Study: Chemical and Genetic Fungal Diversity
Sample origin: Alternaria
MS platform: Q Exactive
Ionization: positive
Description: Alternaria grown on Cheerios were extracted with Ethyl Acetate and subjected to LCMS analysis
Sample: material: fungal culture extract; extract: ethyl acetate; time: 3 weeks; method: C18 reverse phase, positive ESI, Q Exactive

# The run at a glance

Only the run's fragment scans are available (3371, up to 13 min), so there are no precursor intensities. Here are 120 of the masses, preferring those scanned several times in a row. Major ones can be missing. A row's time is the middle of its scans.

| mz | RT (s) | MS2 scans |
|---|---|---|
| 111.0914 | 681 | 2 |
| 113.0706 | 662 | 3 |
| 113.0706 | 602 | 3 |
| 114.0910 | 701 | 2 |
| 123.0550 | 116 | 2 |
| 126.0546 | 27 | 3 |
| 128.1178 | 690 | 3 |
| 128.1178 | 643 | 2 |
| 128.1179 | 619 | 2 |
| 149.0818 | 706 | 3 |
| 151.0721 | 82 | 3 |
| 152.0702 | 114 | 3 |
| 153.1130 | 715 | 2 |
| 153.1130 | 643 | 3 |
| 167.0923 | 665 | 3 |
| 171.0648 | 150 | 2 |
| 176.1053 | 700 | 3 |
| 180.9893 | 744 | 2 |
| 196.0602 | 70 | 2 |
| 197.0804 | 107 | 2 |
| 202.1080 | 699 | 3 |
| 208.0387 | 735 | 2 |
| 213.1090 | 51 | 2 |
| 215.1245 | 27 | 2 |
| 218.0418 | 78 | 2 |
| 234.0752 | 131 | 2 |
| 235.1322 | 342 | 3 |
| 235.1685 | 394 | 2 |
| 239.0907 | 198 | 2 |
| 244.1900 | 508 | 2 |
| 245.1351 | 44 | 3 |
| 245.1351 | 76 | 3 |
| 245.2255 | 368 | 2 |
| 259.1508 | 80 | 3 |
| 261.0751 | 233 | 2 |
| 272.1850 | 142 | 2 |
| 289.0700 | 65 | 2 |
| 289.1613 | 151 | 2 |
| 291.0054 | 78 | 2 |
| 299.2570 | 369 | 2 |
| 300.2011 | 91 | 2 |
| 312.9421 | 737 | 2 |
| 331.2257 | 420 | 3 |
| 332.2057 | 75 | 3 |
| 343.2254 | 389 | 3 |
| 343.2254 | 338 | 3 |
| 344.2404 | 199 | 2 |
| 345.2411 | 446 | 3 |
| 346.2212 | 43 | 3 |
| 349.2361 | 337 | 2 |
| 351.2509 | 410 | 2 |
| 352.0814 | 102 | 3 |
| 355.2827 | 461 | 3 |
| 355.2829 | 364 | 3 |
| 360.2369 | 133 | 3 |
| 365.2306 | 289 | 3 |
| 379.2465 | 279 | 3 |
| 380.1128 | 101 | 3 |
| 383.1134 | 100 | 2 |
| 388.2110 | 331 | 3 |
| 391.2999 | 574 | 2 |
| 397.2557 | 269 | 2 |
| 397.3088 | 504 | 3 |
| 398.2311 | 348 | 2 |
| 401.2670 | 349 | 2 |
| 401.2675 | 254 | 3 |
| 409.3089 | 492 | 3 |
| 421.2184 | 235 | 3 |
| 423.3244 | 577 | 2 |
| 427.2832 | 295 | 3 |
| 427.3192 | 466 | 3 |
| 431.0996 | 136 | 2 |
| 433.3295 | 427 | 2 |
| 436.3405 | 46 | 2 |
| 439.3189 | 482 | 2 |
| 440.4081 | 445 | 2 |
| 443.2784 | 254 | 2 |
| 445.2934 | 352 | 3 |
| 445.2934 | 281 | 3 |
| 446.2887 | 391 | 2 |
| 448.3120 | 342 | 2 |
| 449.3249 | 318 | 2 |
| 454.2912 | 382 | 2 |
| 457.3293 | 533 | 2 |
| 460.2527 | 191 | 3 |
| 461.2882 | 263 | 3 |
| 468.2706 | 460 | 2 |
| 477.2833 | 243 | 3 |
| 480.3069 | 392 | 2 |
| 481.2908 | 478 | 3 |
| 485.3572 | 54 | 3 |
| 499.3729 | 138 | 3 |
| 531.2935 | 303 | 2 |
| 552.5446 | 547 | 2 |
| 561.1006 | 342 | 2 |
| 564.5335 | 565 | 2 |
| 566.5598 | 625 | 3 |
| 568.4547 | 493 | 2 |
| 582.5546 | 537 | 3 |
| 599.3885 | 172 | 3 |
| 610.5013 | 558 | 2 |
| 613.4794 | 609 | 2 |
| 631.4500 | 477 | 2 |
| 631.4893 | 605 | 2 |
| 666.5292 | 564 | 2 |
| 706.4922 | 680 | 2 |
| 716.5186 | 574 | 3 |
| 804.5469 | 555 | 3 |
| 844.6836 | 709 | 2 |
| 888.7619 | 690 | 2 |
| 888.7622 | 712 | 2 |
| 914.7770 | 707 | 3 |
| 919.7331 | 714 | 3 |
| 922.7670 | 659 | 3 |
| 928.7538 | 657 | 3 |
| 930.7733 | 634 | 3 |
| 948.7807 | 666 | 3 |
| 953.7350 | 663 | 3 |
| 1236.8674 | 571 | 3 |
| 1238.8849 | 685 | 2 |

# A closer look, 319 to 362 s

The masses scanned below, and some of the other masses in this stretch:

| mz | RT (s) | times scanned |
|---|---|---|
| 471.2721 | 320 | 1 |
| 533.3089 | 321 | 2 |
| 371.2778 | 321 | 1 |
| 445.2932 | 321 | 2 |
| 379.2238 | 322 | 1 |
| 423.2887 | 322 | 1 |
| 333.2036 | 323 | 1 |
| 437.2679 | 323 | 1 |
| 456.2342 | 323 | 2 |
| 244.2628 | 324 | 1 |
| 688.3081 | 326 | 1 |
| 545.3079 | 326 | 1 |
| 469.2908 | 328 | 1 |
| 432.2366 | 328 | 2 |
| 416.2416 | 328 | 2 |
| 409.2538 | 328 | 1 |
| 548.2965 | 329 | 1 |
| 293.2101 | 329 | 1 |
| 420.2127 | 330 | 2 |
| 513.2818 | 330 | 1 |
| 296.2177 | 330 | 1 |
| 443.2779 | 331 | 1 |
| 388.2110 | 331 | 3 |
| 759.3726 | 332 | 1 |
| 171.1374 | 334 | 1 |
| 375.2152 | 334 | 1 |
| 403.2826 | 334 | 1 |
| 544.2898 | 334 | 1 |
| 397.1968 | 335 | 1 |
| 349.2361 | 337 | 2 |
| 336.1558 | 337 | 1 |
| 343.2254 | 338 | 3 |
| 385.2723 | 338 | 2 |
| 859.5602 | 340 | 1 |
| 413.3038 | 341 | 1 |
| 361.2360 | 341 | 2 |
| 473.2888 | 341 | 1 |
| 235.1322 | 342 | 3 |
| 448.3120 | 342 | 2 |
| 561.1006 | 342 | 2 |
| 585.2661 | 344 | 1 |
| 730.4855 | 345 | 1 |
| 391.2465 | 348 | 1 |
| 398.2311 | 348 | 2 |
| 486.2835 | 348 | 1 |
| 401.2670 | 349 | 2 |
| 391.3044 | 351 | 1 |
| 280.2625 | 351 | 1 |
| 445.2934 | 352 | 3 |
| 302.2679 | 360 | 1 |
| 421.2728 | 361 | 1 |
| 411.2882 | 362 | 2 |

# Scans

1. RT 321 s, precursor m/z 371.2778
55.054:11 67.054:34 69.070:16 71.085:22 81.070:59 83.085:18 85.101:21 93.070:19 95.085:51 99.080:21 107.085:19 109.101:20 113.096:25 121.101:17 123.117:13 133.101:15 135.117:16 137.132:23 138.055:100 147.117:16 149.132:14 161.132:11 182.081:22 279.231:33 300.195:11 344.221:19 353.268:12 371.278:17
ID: The ion is C21H39O5+. (p = 0.99).
Peaks: 55.054: C4H7+; 67.054: C5H7+; 69.070: C5H9+; 71.085: C5H11+; 81.070: C6H9+; 83.085: C6H11+; 85.101: C6H13+; 93.070: C7H9+; 95.085: C7H11+; 99.080: C6H11O+; 107.085: C8H11+; 109.101: C8H13+; 113.096: C7H13O+; 123.117: C9H15+; 133.101: C10H13+; 135.117: C10H15+; 137.132: C10H17+; 147.117: C11H15+; 149.132: C11H17+; 161.132: C12H17+; 279.231: C18H31O2+ (C3H8O3 lost); 353.268: C21H37O4+ (H2O lost); 371.278: C21H39O5+ (precursor)

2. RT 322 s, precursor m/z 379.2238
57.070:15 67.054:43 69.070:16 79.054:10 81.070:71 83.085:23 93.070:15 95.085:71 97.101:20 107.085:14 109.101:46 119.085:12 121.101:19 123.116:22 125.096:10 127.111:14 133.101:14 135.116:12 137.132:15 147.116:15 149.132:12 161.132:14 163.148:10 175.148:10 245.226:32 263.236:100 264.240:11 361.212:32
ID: Best ion formula, uncertain: C25H31O3+. This scan alone may not settle the call. (p = 0.76).
Ranked candidates for C25H32O4 [M+H-H2O]+: 0.19 Melengestrol acetate, C=C1CC2C3C=C(C)C4=CC(=O)CCC4(C)C3CCC2(C)C1(OC(C)=O)C(C)=O; 0.81 none of these
Peaks: 57.070: C4H9+; 67.054: C5H7+; 69.070: C5H9+; 79.054: C6H7+; 81.070: C6H9+; 83.085: C6H11+; 93.070: C7H9+; 95.085: C7H11+; 97.101: C7H13+; 107.085: C8H11+; 109.101: C8H13+; 119.085: C9H11+; 123.116: C9H15+; 125.096: C8H13O+; 127.111: C8H15O+; 133.101: C10H13+; 135.116: C10H15+; 137.132: C10H17+; 147.116: C11H15+; 149.132: C11H17+; 161.132: C12H17+; 163.148: C12H19+; 175.148: C13H19+

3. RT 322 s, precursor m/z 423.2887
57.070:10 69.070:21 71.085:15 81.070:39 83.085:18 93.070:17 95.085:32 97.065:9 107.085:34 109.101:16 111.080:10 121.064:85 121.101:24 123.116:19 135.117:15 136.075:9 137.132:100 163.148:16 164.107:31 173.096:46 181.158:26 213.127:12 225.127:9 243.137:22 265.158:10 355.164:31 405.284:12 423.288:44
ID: Best ion formula, uncertain: C28H39O3+. This scan alone may not settle the call. (p = 0.87).
Peaks: 57.070: C4H9+; 69.070: C5H9+; 71.085: C5H11+; 81.070: C6H9+; 83.085: C6H11+; 93.070: C7H9+; 95.085: C7H11+; 97.065: C6H9O+; 107.085: C8H11+; 109.101: C8H13+; 111.080: C7H11O+; 121.064: C8H9O+; 123.116: C9H15+; 135.117: C10H15+; 137.132: C10H17+; 163.148: C12H19+; 173.096: C12H13O+; 181.158: C12H21O+; 213.127: C15H17O+; 225.127: C16H17O+; 243.137: C16H19O2+; 265.158: C19H21O+; 423.288: C28H39O3+ (precursor)

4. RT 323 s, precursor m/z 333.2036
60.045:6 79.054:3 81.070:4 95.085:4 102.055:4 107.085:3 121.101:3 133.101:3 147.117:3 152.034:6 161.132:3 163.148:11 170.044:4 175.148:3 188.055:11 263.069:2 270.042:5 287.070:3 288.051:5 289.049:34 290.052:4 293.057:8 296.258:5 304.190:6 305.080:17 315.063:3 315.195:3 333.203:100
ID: Best ion formula, uncertain: C18H30NaO4+. This scan alone may not settle the call.

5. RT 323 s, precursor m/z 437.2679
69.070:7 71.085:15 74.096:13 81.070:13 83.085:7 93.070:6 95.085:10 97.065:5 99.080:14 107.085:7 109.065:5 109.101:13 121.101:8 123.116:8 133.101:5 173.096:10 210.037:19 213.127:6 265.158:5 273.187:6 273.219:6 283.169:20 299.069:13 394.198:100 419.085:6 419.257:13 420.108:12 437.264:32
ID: Best ion formula, uncertain: C28H37O4+. This ion alone may not settle the call.

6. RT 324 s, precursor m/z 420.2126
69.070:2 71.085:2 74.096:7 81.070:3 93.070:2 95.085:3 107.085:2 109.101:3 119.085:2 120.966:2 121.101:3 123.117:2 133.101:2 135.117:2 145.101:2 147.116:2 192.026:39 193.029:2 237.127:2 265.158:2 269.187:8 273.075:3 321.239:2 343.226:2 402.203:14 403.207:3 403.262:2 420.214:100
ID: C24H31NNaO4+; most likely C24H31NO4 as [M+Na]+. No structure assigned. (p = 0.77).
Peaks: 69.070: C5H9+; 71.085: C5H11+; 74.096: C4H12N+; 81.070: C6H9+; 93.070: C7H9+; 95.085: C7H11+; 107.085: C8H11+; 109.101: C8H13+; 119.085: C9H11+; 123.117: C9H15+; 133.101: C10H13+; 135.117: C10H15+; 145.101: C11H13+; 147.116: C11H15+; 192.026: C7H7NNaO4+; 237.127: C17H17O+; 265.158: C19H21O+; 269.187: C17H26NaO+; 343.226: C22H31O3+ (C2NNaO lost); 402.203: C24H29NNaO3+ (H2O lost); 420.214: C24H31NNaO4+ (precursor)

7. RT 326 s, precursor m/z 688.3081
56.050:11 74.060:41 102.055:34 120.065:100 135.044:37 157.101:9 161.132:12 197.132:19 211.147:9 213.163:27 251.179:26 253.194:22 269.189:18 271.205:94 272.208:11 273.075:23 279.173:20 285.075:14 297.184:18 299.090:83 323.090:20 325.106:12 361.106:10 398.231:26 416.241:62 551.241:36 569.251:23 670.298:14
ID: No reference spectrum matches. Candidate ion formulas, none certain: C32H51NO13P+, score 0.71; C39H46NO10+, score 0.21. Assuming C32H51NO13P+: fragment formulas: 670.298 C32H49NO12P+, 569.251 C28H42O10P+, 416.241 C24H34NO5+, 398.231 C24H32NO4+, 361.106 C22H17O5+, 325.106 C19H17O5+, 323.090 C19H15O5+, 299.090 C17H15O5+, 297.184 C20H25O2+, 285.075 C16H13O5+, 279.173 C20H23O+, 273.075 C15H13O5+, 271.205 C19H27O+, 269.189 C19H25O+, 253.194 C19H25+, 251.179 C19H23+, 213.163 C16H21+, 211.147 C16H19+, 197.132 C15H17+, 161.132 C12H17+, 157.101 C12H13+, 135.044 C8H7O2+, 120.065 C4H10NO3+, 102.055 C4H8NO2+, 74.060 C3H8NO+, 56.050 C3H6N+. Mass differences fit H2O to 670.298.

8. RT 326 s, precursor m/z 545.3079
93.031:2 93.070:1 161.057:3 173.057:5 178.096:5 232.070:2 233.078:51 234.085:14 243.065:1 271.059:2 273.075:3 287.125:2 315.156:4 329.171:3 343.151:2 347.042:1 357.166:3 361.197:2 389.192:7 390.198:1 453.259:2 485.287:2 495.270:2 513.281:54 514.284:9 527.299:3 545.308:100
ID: C29H46NaO8+; most likely C29H46O8 as [M+Na]+. No structure assigned. (p = 0.99).
Peaks: 161.057: C8H10NaO2+; 173.057: C9H10NaO2+; 233.078: C11H14NaO4+; 234.085: C11H15NaO4+•; 273.075: C15H13O5+; 315.156: C17H24NaO4+; 329.171: C18H26NaO4+; 357.166: C19H26NaO5+; 361.197: C19H30NaO5+; 389.192: C20H30NaO6+; 453.259: C26H38NaO5+ (C3H8O3 lost); 513.281: C28H42NaO7+ (CH4O lost); 545.308: C29H46NaO8+ (precursor)

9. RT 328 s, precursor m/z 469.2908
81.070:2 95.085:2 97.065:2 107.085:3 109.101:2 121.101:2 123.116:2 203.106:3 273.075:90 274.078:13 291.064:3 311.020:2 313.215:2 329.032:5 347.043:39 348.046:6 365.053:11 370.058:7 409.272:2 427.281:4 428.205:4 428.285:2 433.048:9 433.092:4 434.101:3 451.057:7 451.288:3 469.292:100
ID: Best ion formula, uncertain: C27H42NaO5+. This ion alone may not settle the call.

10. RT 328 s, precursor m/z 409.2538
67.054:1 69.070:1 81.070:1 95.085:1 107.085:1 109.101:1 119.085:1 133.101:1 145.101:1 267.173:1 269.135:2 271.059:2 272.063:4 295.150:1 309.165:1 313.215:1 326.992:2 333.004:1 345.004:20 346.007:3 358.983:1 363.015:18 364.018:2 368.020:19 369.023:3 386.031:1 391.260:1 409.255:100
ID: Best ion formula, uncertain: C21H38NaO6+. This scan alone may not settle the call.

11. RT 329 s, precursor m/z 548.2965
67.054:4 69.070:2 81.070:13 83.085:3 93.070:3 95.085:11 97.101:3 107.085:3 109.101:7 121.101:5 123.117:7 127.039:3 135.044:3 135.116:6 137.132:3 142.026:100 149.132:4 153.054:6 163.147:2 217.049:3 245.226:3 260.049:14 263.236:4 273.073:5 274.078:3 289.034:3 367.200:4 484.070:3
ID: [M+H]+ of C26H46NO9P; best candidate, uncertain: AKML D, CC1CCCC=CCCCCCCCCC(O)C(O)C2OC2C(OP(=O)(O)OCCN)CC=CC(=O)O1. (p = 0.65).
Ranked candidates for C26H46NO9P [M+H]+: 0.65 AKML D, CC1CCCC=CCCCCCCCCC(O)C(O)C2OC2C(OP(=O)(O)OCCN)CC=CC(=O)O1; 0.35 none of these
Peaks: 67.054: C5H7+; 81.070: C6H9+; 95.085: C7H11+; 109.101: C8H13+; 123.117: C9H15+; 135.116: C10H15+; 142.026: C2H9NO4P+; 149.132: C11H17+; 153.054: C8H9O3+; 263.236: C18H31O+; 273.073: C8H18O8P+

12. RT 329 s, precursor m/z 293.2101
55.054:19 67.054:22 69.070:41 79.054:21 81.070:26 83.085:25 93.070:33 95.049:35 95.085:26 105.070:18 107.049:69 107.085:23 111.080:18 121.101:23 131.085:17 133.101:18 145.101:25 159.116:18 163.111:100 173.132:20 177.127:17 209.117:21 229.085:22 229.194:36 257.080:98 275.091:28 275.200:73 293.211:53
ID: C18H29O3+; most likely C18H28O3 as [M+H]+. No structure assigned. (p = 0.82). Likely class: Fatty Acyls.
Ranked candidates for C18H28O3 [M+H]+: 0.07 10-OPDA, CCC=CCC1C=CC(=O)C1CCCCCCCC(=O)O; 0.05 8-[5-[(E)-hex-1-enyl]furan-2-yl]octanoic acid, CCCCC=Cc1ccc(CCCCCCCC(=O)O)o1; 0.04 FA 18:4+1O, CCC=CCC1C(=O)C=CC1CCCCCCCC(=O)O; 0.84 none of these
Peaks: 55.054: C4H7+; 67.054: C5H7+; 69.070: C5H9+; 79.054: C6H7+; 81.070: C6H9+; 83.085: C6H11+; 93.070: C7H9+; 95.049: C6H7O+; 95.085: C7H11+; 105.070: C8H9+; 107.049: C7H7O+; 107.085: C8H11+; 111.080: C7H11O+; 131.085: C10H11+; 133.101: C10H13+; 145.101: C11H13+; 159.116: C12H15+; 163.111: C11H15O+; 173.132: C13H17+; 177.127: C12H17O+; 209.117: C12H17O3+ (C6H12 lost); 229.194: C17H25+ (CH2O2 + H2O lost); 275.200: C18H27O2+ (H2O lost); 293.211: C18H29O3+ (precursor)

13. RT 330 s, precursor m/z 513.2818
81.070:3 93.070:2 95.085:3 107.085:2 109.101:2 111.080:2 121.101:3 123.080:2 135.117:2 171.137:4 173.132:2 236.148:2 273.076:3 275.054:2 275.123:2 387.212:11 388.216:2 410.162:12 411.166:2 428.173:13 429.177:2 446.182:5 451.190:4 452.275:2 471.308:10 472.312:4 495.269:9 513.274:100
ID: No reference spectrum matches. No confident formula. Low-mass fragments fit 173.132 C13H17+, 171.137 C10H19O2+, 135.117 C10H15+, 123.080 C8H11O+, 111.080 C7H11O+, 109.101 C8H13+, 107.085 C8H11+, 95.085 C7H11+, 93.070 C7H9+, 81.070 C6H9+.

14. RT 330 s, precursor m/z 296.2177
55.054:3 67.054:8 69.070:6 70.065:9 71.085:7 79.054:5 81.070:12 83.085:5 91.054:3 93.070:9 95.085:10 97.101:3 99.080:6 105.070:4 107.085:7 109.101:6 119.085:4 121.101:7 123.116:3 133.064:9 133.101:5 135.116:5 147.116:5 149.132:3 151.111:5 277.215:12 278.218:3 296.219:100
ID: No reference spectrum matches. No confident formula. Low-mass fragments fit 99.080 C6H11O+, 97.101 C7H13+, 95.085 C7H11+, 93.070 C7H9+, 91.054 C7H7+, 83.085 C6H11+, 81.070 C6H9+, 79.054 C6H7+, 71.085 C5H11+, 70.065 C4H8N+, 69.070 C5H9+, 67.054 C5H7+, 55.054 C4H7+. Commonly read as 91.054 (benzyl or tropylium), 70.065 (proline immonium), though other structures fit.

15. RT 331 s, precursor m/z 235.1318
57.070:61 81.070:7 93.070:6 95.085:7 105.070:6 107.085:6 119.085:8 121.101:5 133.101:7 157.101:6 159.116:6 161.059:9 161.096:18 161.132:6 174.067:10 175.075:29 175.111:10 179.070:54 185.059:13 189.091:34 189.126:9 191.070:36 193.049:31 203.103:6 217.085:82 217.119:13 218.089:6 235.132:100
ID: The ion is C14H19O3+. (p = 1.00).
Ranked candidates for C14H18O3 [M+H]+: 0.15 Stiripentol, CC(C)(C)C(O)C=Cc1ccc2c(c1)OCO2; 0.85 none of these
Peaks: 57.070: C4H9+; 81.070: C6H9+; 93.070: C7H9+; 95.085: C7H11+; 105.070: C8H9+; 107.085: C8H11+; 119.085: C9H11+; 133.101: C10H13+; 157.101: C12H13+ (C2H6O3 lost); 159.116: C12H15+ (C2H4O3 lost); 161.059: C10H9O2+ (C4H10O lost); 161.096: C11H13O+ (C3H6O2 lost); 161.132: C12H17+ (C2H2O3 lost); 174.067: C11H10O2+•; 175.075: C11H11O2+ (C3H8O lost); 175.111: C12H15O+ (C2H4O2 lost); 179.070: C10H11O3+ (C4H8 lost); 189.091: C12H13O2+ (C2H6O lost); 189.126: C13H17O+ (CH2O2 lost); 191.070: C11H11O3+ (C3H8 lost); 235.132: C14H19O3+ (precursor)

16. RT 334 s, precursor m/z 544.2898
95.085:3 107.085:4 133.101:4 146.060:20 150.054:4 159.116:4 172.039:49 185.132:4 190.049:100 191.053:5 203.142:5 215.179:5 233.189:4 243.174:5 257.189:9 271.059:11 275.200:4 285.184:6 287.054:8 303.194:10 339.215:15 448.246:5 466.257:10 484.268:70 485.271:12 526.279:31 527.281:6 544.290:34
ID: The ion is C30H42NO8+. (p = 0.99).
Peaks: 107.085: C8H11+; 133.101: C10H13+; 146.060: C9H8NO+; 150.054: C8H8NO2+; 172.039: C10H6NO2+; 190.049: C10H8NO3+; 203.142: C14H19O+; 215.179: C16H23+; 243.174: C17H23O+; 257.189: C18H25O+; 271.059: C15H11O5+; 275.200: C18H27O2+; 285.184: C19H25O2+; 287.054: C15H11O6+; 303.194: C19H27O3+; 339.215: C19H31O5+; 448.246: C28H34NO4+; 466.257: C28H36NO5+ (C2H6O3 lost); 484.268: C28H38NO6+ (C2H4O2 lost); 526.279: C30H40NO7+ (H2O lost); 544.290: C30H42NO8+ (precursor)

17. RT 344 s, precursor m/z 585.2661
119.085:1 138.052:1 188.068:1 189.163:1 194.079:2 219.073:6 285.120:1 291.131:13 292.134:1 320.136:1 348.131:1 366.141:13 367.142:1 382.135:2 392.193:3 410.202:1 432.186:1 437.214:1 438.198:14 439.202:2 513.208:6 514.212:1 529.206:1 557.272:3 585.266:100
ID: C31H38N4NaO6+; most likely C31H38N4O6 as [M+Na]+. No structure assigned. (p = 0.98).
Peaks: 119.085: C9H11+; 138.052: C5H9NNaO2+; 189.163: C14H21+; 194.079: C8H13NNaO3+; 219.073: C9H12N2NaO3+; 285.120: C14H18N2NaO3+; 291.131: C13H20N2NaO4+; 320.136: C17H19N3NaO2+; 348.131: C18H19N3NaO3+; 366.141: C18H21N3NaO4+; 382.135: C18H21N3NaO5+; 392.193: C21H27N3NaO3+; 437.214: C22H30N4NaO4+; 438.198: C22H29N3NaO5+; 513.208: C27H30N4NaO5+ (C4H8O lost); 529.206: C27H30N4NaO6+ (C4H8 lost); 557.272: C30H38N4NaO5+ (CO lost); 585.266: C31H38N4NaO6+ (precursor)

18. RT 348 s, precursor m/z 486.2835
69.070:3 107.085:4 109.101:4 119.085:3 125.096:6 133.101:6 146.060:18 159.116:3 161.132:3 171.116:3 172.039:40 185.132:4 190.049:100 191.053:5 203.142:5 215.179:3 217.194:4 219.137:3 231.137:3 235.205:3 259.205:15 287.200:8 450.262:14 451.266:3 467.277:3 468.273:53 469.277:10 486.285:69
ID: Best ion formula, uncertain: C28H40NO6+. (p = 0.81).
Peaks: 107.085: C8H11+; 125.096: C8H13O+; 133.101: C10H13+; 146.060: C9H8NO+; 172.039: C10H6NO2+; 185.132: C14H17+; 190.049: C10H8NO3+; 203.142: C14H19O+; 217.194: C16H25+; 259.205: C18H27O+; 287.200: C19H27O2+; 450.262: C28H36NO4+ (2 H2O lost); 468.273: C28H38NO5+ (H2O lost); 486.285: C28H40NO6+ (precursor)

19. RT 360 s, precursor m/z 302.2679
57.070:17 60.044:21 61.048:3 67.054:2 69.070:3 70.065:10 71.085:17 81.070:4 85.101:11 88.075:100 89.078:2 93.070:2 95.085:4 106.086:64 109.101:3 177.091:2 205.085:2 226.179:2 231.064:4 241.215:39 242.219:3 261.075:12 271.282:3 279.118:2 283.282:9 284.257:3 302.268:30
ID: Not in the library, but it fragments like Lauryl diethanolamide (CCCCCCCCCCCC(=O)N(CCO)CCO) offset by +14.0157 = +CH2. Formula C17H35NO3, [M+H]+. Likely change: one more CH2 (methylated form or homolog). Treat the relationship as a lead only.
Peaks: 57.070: C4H9+; 60.044: C2H6NO+; 67.054: C5H7+; 69.070: C5H9+; 70.065: C4H8N+; 71.085: C5H11+; 81.070: C6H9+; 85.101: C6H13+; 88.075: C4H10NO+; 95.085: C7H11+; 106.086: C4H12NO2+; 109.101: C8H13+; 241.215: C15H29O2+ (C2H7NO lost); 284.257: C17H34NO2+ (H2O lost); 302.268: C17H36NO3+ (precursor)

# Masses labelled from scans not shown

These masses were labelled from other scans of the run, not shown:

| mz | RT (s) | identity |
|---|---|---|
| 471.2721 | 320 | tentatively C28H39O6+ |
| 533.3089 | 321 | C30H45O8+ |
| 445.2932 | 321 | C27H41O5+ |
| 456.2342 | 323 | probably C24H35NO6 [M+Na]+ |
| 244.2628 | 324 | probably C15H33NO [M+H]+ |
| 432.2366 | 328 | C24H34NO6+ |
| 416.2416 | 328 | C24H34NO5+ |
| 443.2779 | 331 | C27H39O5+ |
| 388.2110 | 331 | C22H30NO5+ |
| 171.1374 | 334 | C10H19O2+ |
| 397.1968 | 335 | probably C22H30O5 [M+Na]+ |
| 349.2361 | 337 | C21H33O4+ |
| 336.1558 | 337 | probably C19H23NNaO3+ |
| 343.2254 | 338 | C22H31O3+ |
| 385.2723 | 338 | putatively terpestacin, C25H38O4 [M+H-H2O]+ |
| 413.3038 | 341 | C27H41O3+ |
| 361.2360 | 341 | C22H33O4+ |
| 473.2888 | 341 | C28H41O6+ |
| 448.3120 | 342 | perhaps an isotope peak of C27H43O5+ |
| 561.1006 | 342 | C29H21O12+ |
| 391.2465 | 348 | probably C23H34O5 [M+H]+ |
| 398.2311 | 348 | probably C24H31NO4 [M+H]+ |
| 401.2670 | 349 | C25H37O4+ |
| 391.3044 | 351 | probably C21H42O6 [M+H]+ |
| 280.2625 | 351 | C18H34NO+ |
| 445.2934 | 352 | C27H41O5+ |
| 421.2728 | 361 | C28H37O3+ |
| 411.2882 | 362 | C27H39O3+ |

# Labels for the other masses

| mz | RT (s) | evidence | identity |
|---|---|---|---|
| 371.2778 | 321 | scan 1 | C21H39O5+ |
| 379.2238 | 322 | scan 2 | tentatively C25H31O3+ |
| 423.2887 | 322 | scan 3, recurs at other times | tentatively C28H39O3+ (perhaps background, or a peak's tail) |
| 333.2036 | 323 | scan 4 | tentatively C18H30NaO4+ |
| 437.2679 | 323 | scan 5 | tentatively C28H37O4+ |
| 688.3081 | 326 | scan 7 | unlabelled |
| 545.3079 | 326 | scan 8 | probably C29H46O8 [M+Na]+ |
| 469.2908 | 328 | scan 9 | tentatively C27H42NaO5+ |
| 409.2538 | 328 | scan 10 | tentatively C21H38NaO6+ |
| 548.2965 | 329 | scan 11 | tentatively AKML D, C26H46NO9P [M+H]+ |
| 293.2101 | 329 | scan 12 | probably C18H28O3 [M+H]+ |
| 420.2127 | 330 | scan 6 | probably C24H31NO4 [M+Na]+ |
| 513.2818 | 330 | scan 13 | unlabelled |
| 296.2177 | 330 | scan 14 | unlabelled |
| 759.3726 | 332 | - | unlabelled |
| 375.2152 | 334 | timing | probably [M+H]+ of the molecule that gives 397.1968 (C22H30O5) |
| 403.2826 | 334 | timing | probably [M+H]+ of the molecule that gives 385.2723 (putatively terpestacin) |
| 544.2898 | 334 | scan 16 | C30H42NO8+ |
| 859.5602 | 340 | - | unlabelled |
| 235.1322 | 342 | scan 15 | C14H19O3+ |
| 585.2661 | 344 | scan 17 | probably C31H38N4O6 [M+Na]+ |
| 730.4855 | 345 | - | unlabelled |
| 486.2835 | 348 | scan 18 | tentatively C28H40NO6+ |
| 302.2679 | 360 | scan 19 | probably C17H35NO3 [M+H]+ |

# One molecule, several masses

- At 335 s, 2 masses probably come from one molecule, C22H30O5: 397.1968 [M+Na]+ and 375.2152 [M+H]+.
- At 338 s, 2 masses probably come from one molecule, putatively terpestacin (C25H38O4): 385.2723 [M+H-H2O]+ and 403.2826 [M+H]+.